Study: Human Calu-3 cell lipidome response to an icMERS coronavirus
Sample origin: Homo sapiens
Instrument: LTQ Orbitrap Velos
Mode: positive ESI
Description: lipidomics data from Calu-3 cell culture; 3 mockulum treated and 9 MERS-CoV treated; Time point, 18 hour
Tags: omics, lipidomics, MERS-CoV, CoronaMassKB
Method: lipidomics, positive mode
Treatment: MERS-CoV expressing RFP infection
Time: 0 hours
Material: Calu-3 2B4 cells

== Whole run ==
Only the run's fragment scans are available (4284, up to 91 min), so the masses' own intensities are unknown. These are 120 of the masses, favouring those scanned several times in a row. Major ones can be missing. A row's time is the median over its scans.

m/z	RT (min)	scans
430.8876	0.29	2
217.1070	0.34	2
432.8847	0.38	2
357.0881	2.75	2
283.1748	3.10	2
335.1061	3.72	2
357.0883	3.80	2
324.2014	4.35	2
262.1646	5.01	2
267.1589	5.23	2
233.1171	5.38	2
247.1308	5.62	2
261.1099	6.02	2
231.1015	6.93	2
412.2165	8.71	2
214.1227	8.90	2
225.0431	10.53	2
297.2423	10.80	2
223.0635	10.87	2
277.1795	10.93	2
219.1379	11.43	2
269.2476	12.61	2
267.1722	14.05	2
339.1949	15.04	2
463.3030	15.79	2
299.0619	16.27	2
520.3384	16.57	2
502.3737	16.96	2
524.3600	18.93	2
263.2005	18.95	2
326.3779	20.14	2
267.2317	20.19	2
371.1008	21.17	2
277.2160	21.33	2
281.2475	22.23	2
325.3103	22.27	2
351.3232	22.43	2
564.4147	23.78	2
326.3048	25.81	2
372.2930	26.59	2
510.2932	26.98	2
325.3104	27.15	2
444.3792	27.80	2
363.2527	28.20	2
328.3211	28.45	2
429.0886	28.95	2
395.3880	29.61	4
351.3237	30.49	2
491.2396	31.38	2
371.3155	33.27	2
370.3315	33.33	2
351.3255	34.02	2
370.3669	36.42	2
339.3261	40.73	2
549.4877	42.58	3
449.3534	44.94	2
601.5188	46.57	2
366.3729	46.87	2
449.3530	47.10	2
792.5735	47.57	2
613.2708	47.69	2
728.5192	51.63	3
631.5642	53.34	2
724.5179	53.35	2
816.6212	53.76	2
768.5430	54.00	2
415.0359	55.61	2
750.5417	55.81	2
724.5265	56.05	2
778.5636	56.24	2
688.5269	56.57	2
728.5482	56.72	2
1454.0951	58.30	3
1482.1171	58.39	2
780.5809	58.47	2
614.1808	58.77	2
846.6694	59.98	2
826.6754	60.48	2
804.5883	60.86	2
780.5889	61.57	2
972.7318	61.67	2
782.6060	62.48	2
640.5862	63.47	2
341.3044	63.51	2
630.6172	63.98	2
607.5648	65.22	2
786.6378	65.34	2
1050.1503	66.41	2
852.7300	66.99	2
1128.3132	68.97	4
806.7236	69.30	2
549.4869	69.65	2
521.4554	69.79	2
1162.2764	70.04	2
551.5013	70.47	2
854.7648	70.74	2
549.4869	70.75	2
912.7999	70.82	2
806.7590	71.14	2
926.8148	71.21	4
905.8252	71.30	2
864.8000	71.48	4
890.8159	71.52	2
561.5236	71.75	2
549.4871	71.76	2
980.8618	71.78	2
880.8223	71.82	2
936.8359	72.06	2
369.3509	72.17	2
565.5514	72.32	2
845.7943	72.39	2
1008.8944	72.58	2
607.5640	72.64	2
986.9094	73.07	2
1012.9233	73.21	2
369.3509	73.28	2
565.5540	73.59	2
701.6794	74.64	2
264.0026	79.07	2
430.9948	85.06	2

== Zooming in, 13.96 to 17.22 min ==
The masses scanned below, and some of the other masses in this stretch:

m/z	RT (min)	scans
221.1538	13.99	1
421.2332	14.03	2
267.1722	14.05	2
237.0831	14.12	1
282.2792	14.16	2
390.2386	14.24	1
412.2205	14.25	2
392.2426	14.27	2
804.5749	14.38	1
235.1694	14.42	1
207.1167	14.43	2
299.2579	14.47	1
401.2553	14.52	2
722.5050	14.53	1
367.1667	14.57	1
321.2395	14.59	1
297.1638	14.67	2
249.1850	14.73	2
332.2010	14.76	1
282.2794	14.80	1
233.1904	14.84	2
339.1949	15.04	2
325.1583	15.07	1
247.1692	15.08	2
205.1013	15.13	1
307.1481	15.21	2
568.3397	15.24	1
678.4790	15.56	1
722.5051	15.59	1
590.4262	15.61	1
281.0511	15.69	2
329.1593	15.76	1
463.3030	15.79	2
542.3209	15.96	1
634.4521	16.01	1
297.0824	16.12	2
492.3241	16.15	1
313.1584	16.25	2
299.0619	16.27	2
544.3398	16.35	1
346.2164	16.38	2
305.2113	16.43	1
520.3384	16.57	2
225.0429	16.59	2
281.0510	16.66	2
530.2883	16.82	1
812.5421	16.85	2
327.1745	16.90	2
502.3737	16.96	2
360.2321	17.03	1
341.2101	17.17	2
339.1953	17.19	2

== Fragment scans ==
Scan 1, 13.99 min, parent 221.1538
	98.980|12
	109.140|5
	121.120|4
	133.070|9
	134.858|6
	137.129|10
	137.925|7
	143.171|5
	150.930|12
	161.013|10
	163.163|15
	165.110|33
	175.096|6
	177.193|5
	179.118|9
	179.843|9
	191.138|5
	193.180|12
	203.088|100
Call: Composition C14H21O2+; not identified further. A better scan would help confirm this. Some main peaks are unassigned, so the spectrum may be mixed.

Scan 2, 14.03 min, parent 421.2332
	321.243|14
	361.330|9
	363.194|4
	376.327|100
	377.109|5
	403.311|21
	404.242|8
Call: Composition C18H39NaO7P+; not identified further. A better scan would help confirm this.

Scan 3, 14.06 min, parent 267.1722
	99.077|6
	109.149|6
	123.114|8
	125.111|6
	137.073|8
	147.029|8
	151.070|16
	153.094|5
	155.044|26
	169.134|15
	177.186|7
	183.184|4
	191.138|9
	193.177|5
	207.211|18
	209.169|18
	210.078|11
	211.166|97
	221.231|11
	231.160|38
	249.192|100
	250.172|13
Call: Ion formula probably C12H28O4P+. A better scan would help confirm this. Some main peaks are unassigned, so the spectrum may be mixed.

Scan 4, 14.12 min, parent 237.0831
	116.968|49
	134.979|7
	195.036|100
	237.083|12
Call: Reads as inorganic or metal-containing ion. (p = 0.93)

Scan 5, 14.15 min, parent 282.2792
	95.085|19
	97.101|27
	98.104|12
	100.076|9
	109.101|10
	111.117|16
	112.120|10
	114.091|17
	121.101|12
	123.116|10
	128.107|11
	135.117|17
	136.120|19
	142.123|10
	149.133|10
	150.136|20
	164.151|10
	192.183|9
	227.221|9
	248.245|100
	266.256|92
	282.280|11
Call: Composition C18H36NO+; not identified further. Some main peaks are unassigned, so the spectrum may be mixed.

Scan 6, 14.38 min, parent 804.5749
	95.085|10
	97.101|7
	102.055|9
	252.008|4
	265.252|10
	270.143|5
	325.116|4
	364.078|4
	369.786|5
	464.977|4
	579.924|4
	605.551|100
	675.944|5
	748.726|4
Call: Composition C43H83NO10P+; not identified further. (p = 0.93).
Peak assignments:
95.085 = C7H11+
97.101 = C7H13+
102.055 = C4H8NO2+
265.252 = C18H33O+
364.078 = C13H19NO9P+
605.551 = C39H73O4+

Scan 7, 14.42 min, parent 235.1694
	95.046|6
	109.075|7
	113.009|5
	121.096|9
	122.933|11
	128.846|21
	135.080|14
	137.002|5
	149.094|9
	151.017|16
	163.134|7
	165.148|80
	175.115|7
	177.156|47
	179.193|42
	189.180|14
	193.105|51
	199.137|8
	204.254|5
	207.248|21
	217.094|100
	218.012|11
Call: Ion formula probably C15H23O2+. A better scan would help confirm this. Some main peaks are unassigned, so the spectrum may be mixed.

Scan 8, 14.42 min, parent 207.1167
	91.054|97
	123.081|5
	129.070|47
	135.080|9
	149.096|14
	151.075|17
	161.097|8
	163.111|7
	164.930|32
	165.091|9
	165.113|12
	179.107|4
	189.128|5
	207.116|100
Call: Ion formula probably C16H15+. (p = 0.51).
Peak assignments:
91.054 = C7H7+
129.070 = C10H9+
207.116 = precursor

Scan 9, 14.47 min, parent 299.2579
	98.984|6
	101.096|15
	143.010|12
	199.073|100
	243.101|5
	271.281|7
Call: Ion formula probably C18H35O3+. This ion alone may not settle the call.

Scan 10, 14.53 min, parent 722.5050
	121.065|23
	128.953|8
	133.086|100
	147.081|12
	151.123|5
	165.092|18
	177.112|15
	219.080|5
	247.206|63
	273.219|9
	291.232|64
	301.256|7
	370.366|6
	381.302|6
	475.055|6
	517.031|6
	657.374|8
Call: [M+NH4]+ of C37H68O12; a weak lead is CCCCCCCCCc1ccc(OCCOCCOCCOCCOCCOCCOCCOCCOCCOCCOCCO)cc1 or something close to it. (p = 0.52). Class: Phenol ethers.
Candidates for C37H68O12 [M+NH4]+, with the chance of each:
CCCCCCCCCc1ccc(OCCOCCOCCOCCOCCOCCOCCOCCOCCOCCOCCO)cc1: 0.39
CCCCCCC(C)(C)c1ccc(OCCOCCOCCOCCOCCOCCOCCOCCOCCOCCOCCO)cc1: 0.05
CCC(C)CCC(CC)c1ccc(OCCOCCOCCOCCOCCOCCOCCOCCOCCOCCOCCO)cc1: 0.05
CCCCCC(C)(CC)c1ccc(OCCOCCOCCOCCOCCOCCOCCOCCOCCOCCOCCO)cc1: 0.04
none of these: 0.47
Peak assignments:
121.065 = C8H9O+
133.086 = C6H13O3+
147.081 = C10H11O+
165.092 = C10H13O2+
177.112 = C8H17O4+
219.080 = C16H11O+
247.206 = C17H27O+
291.232 = C19H31O2+

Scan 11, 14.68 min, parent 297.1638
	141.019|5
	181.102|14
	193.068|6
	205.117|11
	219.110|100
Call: Composition C23H21+; not identified further. A better scan would help confirm this. Some main peaks are unassigned, so the spectrum may be mixed.

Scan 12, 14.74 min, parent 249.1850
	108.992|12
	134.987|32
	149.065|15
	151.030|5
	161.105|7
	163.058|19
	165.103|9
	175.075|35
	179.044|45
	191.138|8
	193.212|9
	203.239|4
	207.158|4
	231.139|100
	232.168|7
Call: Composition C16H25O2+; not identified further. A better scan would help confirm this. Some main peaks are unassigned, so the spectrum may be mixed.

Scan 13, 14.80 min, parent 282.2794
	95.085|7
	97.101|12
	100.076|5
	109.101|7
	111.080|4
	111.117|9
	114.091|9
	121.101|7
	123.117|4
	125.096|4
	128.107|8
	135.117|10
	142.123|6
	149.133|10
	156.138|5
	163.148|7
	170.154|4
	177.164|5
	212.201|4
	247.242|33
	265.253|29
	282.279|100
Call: A weak lead: FA 18:1 amide, C18H35NO, [M+H]+. (p = 0.61).
Peak assignments:
95.085 = C7H11+
97.101 = C7H13+
100.076 = C5H10NO+
109.101 = C8H13+
111.080 = C7H11O+
111.117 = C8H15+
114.091 = C6H12NO+
121.101 = C9H13+
123.117 = C9H15+
125.096 = C8H13O+
128.107 = C7H14NO+
135.117 = C10H15+
142.123 = C8H16NO+
149.133 = C11H17+
156.138 = C9H18NO+
170.154 = C10H20NO+
212.201 = C13H26NO+
247.242 = C18H31+
265.253 = C18H33O+
282.279 = precursor

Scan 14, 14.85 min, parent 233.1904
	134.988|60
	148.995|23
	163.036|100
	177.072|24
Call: Composition C16H25O+; not identified further. A better scan would help confirm this. Some main peaks are unassigned, so the spectrum may be mixed.

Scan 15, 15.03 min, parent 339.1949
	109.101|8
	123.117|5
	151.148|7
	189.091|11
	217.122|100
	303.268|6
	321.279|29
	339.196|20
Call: C22H27O3+; most likely C22H26O3 as [M+H]+. No structure assigned. (p = 0.94).
Peak assignments:
109.101 = C8H13+
123.117 = C9H15+
151.148 = C11H19+
189.091 = C12H13O2+
217.122 = C14H17O2+
339.196 = precursor

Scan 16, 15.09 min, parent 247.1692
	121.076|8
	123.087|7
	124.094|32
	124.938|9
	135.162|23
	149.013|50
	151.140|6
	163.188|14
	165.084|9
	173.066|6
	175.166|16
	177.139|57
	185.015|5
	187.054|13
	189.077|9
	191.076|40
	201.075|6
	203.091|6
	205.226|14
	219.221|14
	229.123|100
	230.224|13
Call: Composition C16H23O2+; not identified further. A better scan would help confirm this. Some main peaks are unassigned, so the spectrum may be mixed.

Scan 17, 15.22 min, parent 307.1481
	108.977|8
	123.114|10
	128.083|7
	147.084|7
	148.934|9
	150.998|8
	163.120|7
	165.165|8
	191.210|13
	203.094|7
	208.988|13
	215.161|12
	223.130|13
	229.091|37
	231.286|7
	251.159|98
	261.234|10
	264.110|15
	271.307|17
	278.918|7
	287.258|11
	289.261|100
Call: Ion formula probably C24H19+. A better scan would help confirm this. Some main peaks are unassigned, so the spectrum may be mixed.

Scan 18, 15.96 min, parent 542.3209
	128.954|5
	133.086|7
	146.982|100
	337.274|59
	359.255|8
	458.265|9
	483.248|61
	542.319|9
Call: C26H50NNaO7P+; most likely C26H50NO7P as [M+Na]+. No structure assigned. (p = 0.94). Class: Glycerophospholipids.
Peak assignments:
146.982 = C2H5NaO4P+
337.274 = C21H37O3+
359.255 = C21H36NaO3+
483.248 = C23H41NaO7P+
542.319 = precursor

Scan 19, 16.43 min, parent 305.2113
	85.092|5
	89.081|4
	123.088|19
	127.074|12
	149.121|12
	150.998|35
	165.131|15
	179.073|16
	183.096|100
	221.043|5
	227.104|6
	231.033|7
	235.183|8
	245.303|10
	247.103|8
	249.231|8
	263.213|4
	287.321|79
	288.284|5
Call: Composition C19H29O3+; not identified further. A better scan would help confirm this. Some main peaks are unassigned, so the spectrum may be mixed.

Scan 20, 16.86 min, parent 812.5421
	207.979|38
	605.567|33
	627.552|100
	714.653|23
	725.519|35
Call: A weak lead: PS 38:4, C44H78NO10P, [M+H]+. A better scan would help confirm this. (p = 0.68).
Peak assignments:
605.567 = C43H73O+

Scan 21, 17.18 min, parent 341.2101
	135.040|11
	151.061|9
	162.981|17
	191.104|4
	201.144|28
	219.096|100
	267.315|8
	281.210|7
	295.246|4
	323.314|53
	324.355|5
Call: Composition C22H29O3+; not identified further. A better scan would help confirm this. Some main peaks are unassigned, so the spectrum may be mixed.

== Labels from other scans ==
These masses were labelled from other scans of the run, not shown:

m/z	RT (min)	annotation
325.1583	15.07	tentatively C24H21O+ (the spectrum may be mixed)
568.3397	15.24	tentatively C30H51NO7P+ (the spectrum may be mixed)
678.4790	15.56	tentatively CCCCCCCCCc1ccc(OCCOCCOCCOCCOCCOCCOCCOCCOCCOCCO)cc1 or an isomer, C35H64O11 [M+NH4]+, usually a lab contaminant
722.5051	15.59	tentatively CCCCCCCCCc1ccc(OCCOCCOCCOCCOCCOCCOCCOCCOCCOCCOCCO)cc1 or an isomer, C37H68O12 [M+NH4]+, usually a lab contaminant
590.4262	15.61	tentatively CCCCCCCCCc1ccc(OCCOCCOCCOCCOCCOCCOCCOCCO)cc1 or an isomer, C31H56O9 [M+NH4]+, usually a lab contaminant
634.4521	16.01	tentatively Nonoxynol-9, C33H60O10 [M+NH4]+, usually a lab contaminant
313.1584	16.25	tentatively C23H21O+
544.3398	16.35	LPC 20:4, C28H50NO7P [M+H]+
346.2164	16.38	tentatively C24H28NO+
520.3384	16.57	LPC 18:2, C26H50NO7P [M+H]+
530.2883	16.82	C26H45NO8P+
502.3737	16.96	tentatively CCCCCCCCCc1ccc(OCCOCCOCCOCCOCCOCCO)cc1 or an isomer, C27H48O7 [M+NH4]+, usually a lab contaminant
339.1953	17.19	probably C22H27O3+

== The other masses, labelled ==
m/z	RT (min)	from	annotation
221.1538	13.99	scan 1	probably C14H21O2+ (the spectrum may be mixed)
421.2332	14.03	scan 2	probably C18H39NaO7P+
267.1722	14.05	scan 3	tentatively C12H28O4P+ (the spectrum may be mixed)
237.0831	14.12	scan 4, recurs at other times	probably an inorganic or metal-containing ion (perhaps background, or a peak's tail)
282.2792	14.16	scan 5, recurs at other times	probably C18H36NO+ (the spectrum may be mixed) (perhaps background, or a peak's tail)
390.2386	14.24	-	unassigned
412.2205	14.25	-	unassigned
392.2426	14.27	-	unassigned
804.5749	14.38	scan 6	C43H83NO10P+
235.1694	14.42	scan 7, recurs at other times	tentatively C15H23O2+ (the spectrum may be mixed) (perhaps background, or a peak's tail)
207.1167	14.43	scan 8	tentatively C16H15+
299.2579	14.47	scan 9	tentatively C18H35O3+
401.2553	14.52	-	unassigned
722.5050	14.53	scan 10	tentatively CCCCCCCCCc1ccc(OCCOCCOCCOCCOCCOCCOCCOCCOCCOCCOCCO)cc1 or an isomer, C37H68O12 [M+NH4]+, usually a lab contaminant
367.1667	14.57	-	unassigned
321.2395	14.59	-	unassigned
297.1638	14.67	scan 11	probably C23H21+ (the spectrum may be mixed)
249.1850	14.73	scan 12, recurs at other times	probably C16H25O2+ (the spectrum may be mixed) (perhaps background, or a peak's tail)
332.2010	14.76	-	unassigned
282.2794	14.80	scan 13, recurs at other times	tentatively FA 18:1 amide, C18H35NO [M+H]+, usually a lab contaminant (perhaps background, or a peak's tail)
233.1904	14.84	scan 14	probably C16H25O+ (the spectrum may be mixed)
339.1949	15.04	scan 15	probably C22H26O3 [M+H]+
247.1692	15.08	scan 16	probably C16H23O2+ (the spectrum may be mixed)
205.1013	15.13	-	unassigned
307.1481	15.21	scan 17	tentatively C24H19+ (the spectrum may be mixed)
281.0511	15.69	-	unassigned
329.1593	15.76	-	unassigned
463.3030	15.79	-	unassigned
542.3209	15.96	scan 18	probably C26H50NO7P [M+Na]+
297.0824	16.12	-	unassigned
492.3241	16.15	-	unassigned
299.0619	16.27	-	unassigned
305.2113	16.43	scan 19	probably C19H29O3+ (the spectrum may be mixed)
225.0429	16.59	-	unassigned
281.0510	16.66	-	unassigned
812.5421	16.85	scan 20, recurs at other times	tentatively PS 38:4, C44H78NO10P [M+H]+ (perhaps background, or a peak's tail)
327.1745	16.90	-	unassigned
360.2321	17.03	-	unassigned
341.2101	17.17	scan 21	probably C22H29O3+ (the spectrum may be mixed)